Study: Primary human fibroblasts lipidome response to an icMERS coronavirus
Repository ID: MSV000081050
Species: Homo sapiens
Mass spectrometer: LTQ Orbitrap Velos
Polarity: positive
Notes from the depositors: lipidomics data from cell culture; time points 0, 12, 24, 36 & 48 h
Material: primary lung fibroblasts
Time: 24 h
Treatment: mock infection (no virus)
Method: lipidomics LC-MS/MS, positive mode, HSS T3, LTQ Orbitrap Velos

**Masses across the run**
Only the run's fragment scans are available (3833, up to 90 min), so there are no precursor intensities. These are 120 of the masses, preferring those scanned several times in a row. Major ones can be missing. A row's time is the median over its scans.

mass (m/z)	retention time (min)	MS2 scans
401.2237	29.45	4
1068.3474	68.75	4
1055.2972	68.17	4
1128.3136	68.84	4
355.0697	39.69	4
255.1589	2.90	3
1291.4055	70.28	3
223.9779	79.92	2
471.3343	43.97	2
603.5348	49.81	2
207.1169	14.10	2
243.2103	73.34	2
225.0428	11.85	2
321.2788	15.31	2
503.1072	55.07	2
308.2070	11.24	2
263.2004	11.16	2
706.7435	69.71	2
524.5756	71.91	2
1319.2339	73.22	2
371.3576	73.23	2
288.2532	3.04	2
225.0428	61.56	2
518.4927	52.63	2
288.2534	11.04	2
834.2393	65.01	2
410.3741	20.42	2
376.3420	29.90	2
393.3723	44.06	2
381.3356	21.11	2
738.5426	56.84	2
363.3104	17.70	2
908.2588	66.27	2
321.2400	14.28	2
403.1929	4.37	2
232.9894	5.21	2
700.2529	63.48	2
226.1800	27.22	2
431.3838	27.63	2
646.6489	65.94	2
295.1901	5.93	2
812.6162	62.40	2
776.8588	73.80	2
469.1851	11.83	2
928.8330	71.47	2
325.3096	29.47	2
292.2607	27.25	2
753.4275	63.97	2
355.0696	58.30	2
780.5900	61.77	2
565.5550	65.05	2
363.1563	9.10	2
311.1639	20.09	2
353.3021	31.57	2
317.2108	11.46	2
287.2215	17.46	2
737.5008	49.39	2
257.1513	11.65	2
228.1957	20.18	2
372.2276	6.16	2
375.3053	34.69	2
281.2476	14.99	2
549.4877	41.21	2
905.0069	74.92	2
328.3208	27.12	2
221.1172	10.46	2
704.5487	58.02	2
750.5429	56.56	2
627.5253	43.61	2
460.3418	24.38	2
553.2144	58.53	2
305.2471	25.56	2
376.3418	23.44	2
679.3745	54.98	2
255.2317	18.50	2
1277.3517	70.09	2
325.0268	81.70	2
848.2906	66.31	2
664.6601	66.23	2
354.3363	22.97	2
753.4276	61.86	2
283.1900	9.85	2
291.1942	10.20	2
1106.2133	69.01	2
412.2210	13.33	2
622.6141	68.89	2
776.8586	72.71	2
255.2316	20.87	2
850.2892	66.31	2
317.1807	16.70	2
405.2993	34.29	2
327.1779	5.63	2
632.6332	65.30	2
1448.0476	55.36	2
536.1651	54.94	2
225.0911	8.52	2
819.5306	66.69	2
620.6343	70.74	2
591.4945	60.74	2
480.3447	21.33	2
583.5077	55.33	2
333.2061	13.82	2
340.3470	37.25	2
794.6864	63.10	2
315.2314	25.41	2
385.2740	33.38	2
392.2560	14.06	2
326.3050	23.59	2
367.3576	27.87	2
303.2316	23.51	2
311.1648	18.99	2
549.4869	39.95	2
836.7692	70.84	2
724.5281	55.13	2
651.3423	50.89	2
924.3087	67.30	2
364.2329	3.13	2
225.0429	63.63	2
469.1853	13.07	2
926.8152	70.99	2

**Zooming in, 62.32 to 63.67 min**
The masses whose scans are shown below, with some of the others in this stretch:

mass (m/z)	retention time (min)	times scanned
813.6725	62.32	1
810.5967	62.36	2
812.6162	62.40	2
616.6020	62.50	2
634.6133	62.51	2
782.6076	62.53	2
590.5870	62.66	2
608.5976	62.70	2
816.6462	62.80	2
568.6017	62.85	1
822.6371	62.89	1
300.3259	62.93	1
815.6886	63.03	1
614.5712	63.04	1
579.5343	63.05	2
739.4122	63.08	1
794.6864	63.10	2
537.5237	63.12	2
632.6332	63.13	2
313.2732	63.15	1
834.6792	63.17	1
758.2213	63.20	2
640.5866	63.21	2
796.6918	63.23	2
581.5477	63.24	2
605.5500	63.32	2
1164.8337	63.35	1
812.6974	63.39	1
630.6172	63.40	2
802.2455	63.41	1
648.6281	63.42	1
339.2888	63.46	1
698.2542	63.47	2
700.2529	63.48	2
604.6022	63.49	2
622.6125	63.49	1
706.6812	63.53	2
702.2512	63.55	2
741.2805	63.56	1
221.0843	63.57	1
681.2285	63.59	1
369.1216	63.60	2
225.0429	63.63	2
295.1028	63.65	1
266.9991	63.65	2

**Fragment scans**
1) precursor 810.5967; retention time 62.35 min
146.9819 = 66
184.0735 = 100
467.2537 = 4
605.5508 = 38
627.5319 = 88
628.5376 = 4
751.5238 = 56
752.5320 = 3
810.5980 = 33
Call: Composition C44H86NNaO8P+; not identified further. This scan alone may not settle the call. Confidence 0.92.
Fragment ions:
m/z 146.9819 C2H5NaO4P+
m/z 605.5508 C39H73O4+
m/z 751.5238 C41H77NaO8P+ (C3H9N lost)
m/z 810.5980 C44H86NNaO8P+ (precursor)

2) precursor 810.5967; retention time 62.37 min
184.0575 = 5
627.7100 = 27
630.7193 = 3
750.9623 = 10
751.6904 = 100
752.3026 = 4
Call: Composition C44H86NNaO8P+; not identified further. This scan alone may not settle the call. Some main peaks are unassigned, so the spectrum may be mixed.

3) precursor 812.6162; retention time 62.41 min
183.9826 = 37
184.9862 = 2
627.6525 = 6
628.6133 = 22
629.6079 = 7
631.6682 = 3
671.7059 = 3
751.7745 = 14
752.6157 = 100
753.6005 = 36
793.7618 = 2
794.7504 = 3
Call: Composition C46H87NO8P+; not identified further. This scan alone may not settle the call.

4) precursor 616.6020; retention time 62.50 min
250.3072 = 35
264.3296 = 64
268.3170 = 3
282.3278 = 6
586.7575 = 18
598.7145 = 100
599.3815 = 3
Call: Composition C41H78NO2+; not identified further. This scan alone may not settle the call. Some main peaks are unassigned, so the spectrum may be mixed.

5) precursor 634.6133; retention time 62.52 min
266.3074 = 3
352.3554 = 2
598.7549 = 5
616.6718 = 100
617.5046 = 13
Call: Composition C41H80NO3+; not identified further. This scan alone may not settle the call. Some main peaks are unassigned, so the spectrum may be mixed.

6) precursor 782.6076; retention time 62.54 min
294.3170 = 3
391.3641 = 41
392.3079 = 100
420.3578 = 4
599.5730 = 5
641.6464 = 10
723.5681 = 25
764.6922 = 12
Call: Composition C45H85NO7P+; not identified further. This scan alone may not settle the call. Confidence 0.97.
Fragment ions:
m/z 723.5681 C43H80O6P+ (C2H5NO lost)

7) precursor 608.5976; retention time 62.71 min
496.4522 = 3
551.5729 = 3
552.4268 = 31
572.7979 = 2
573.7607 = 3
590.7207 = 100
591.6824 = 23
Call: Best ion formula, uncertain: C39H78NO3+. Some main peaks are unassigned, so the spectrum may be mixed.

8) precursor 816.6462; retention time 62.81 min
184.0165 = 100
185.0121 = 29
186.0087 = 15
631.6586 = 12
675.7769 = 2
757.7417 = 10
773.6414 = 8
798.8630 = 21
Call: Best ion formula, uncertain: C46H91NO8P+. Confidence 0.63.
Fragment ions:
m/z 184.0165 C7H7NO3P+
m/z 773.6414 C45H90O7P+ (HNCO lost)

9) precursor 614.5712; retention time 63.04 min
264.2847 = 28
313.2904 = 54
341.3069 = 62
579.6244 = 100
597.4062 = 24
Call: Composition C37H76NO5+; not identified further. This scan alone may not settle the call. Some main peaks are unassigned, so the spectrum may be mixed.

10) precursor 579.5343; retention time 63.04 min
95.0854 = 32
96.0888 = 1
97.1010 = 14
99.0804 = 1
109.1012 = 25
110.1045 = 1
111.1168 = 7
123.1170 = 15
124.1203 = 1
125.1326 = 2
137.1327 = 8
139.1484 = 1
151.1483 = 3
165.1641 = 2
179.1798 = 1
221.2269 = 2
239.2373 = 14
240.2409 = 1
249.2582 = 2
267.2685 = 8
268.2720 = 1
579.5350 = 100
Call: Best ion formula, uncertain: C37H71O4+.
Fragment ions:
m/z 95.0854 C7H11+
m/z 97.1010 C7H13+
m/z 109.1012 C8H13+
m/z 111.1168 C8H15+
m/z 123.1170 C9H15+
m/z 125.1326 C9H17+
m/z 137.1327 C10H17+
m/z 151.1483 C11H19+
m/z 165.1641 C12H21+
m/z 221.2269 C16H29+
m/z 239.2373 C16H31O+
m/z 249.2582 C18H33+
m/z 267.2685 C18H35O+
m/z 579.5350 C37H71O4+ (precursor)

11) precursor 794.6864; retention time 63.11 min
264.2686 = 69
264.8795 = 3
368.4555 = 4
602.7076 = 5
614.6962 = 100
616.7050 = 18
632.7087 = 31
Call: Best ion formula, uncertain: C48H92NO7+.

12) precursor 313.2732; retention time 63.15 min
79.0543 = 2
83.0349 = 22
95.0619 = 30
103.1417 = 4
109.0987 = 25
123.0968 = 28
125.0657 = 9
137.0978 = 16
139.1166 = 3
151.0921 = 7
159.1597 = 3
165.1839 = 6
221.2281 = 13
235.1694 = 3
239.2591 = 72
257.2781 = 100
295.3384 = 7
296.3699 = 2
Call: Composition C19H37O3+; not identified further. This scan alone may not settle the call. Some main peaks are unassigned, so the spectrum may be mixed.

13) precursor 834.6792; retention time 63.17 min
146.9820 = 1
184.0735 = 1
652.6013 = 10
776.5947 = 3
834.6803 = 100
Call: Probably HexCer 42:1;O2, C48H93NO8, as [M+Na]+. Another ion of the same compound would help confirm this. Confidence 0.89.
Fragment ions:
m/z 652.6013 C42H79NNaO2+
m/z 834.6803 C48H93NNaO8+ (precursor)

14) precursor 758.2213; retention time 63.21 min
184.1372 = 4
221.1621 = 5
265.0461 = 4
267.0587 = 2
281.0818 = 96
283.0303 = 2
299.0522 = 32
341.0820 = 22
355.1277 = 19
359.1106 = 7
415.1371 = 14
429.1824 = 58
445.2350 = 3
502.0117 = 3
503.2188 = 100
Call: Reads as siloxane background ion. This scan alone may not settle the call. Confidence 0.93.

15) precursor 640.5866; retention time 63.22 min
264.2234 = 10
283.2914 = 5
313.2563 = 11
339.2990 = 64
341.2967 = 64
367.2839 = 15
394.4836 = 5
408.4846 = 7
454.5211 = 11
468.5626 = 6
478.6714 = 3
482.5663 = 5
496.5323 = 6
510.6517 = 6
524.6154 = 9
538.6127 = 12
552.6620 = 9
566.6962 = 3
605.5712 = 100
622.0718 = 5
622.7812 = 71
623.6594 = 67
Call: A weak lead: Cer 39:1;O4, C39H77NO5, [M+H]+. Some main peaks are unassigned, so the spectrum may be mixed.

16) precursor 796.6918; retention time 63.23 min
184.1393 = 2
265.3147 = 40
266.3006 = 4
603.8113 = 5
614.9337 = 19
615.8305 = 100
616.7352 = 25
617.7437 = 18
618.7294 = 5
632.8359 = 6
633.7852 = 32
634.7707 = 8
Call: Best ion formula, uncertain: C48H92NO7+. The selected precursor is its M+2 isotope peak.

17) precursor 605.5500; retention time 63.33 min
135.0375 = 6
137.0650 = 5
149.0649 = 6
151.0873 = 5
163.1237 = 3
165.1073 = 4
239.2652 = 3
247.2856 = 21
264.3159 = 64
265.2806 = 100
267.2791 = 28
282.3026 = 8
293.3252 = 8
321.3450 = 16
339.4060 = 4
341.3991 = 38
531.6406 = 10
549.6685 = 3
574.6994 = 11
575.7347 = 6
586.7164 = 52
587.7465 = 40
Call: Best ion formula, uncertain: C39H73O4+. Some main peaks are unassigned, so the spectrum may be mixed.

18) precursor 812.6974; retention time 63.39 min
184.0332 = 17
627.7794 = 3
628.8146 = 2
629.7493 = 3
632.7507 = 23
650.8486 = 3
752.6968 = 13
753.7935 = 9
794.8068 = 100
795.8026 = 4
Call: Composition C48H94NO8+; not identified further. This scan alone may not settle the call. Some main peaks are unassigned, so the spectrum may be mixed.

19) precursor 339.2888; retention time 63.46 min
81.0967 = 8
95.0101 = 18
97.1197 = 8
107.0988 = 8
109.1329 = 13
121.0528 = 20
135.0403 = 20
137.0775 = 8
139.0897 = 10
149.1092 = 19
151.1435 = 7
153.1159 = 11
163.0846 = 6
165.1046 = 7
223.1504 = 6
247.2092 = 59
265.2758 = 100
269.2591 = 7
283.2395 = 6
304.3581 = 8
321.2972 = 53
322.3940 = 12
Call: Composition C21H39O3+; not identified further. This scan alone may not settle the call. Some main peaks are unassigned, so the spectrum may be mixed.

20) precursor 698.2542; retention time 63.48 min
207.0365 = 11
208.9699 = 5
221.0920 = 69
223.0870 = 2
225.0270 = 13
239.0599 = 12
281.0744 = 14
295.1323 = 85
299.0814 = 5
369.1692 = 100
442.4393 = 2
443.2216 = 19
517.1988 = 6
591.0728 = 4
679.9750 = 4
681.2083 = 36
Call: Reads as siloxane background ion. This scan alone may not settle the call. Confidence 0.93.

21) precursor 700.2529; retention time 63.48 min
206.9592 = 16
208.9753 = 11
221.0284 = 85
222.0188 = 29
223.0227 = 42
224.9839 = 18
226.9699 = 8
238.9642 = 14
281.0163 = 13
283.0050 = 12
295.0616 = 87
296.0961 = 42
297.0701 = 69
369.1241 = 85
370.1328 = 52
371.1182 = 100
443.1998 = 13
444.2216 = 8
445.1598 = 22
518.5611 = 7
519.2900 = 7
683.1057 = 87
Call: Reads as siloxane background ion. This scan alone may not settle the call. Confidence 0.93.

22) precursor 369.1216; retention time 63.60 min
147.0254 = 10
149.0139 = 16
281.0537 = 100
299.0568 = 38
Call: Reads as siloxane background ion. This scan alone may not settle the call. Confidence 0.93.

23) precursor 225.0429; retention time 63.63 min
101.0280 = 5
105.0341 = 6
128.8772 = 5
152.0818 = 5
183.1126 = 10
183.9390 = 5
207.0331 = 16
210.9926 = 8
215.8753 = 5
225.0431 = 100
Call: Reads as siloxane background ion. This scan alone may not settle the call. Confidence 0.93.

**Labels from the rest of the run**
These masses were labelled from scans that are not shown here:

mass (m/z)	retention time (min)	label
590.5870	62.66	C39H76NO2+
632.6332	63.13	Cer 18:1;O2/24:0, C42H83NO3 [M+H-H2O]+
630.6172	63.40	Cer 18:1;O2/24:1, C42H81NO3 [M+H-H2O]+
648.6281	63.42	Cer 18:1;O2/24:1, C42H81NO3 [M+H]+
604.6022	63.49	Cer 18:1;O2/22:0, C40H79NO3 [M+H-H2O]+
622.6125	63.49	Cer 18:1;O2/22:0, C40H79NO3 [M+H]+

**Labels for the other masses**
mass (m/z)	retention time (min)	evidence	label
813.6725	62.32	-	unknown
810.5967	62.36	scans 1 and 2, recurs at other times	probably C44H86NNaO8P+ (perhaps background, or a peak's tail)
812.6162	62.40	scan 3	probably C46H87NO8P+
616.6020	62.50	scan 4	probably C41H78NO2+ (the spectrum may be mixed)
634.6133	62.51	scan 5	probably C41H80NO3+ (the spectrum may be mixed)
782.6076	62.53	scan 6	probably C45H85NO7P+
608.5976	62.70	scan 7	tentatively C39H78NO3+ (the spectrum may be mixed)
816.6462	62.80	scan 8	tentatively C46H91NO8P+
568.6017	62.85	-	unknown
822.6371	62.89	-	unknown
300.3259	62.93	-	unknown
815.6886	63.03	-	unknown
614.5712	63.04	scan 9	probably C37H76NO5+ (the spectrum may be mixed)
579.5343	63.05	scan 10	tentatively C37H71O4+
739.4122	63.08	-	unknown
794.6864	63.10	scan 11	tentatively C48H92NO7+
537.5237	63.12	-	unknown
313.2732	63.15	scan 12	probably C19H37O3+ (the spectrum may be mixed)
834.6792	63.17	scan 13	likely HexCer 42:1;O2, C48H93NO8 [M+Na]+
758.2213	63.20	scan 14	probably a siloxane background ion
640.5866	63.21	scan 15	tentatively Cer 39:1;O4, C39H77NO5 [M+H]+ (the spectrum may be mixed)
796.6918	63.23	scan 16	perhaps an isotope peak of C48H92NO7+
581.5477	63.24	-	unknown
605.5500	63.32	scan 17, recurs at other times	tentatively C39H73O4+ (the spectrum may be mixed) (perhaps background, or a peak's tail)
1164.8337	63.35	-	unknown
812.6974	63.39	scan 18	probably C48H94NO8+ (the spectrum may be mixed)
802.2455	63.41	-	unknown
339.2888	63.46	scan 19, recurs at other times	probably C21H39O3+ (the spectrum may be mixed) (perhaps background, or a peak's tail)
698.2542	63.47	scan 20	probably a siloxane background ion
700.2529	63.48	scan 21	probably a siloxane background ion
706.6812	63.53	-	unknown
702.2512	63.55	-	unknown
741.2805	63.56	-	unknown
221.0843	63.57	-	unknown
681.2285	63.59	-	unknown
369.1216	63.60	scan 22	probably a siloxane background ion
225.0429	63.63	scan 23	probably a siloxane background ion
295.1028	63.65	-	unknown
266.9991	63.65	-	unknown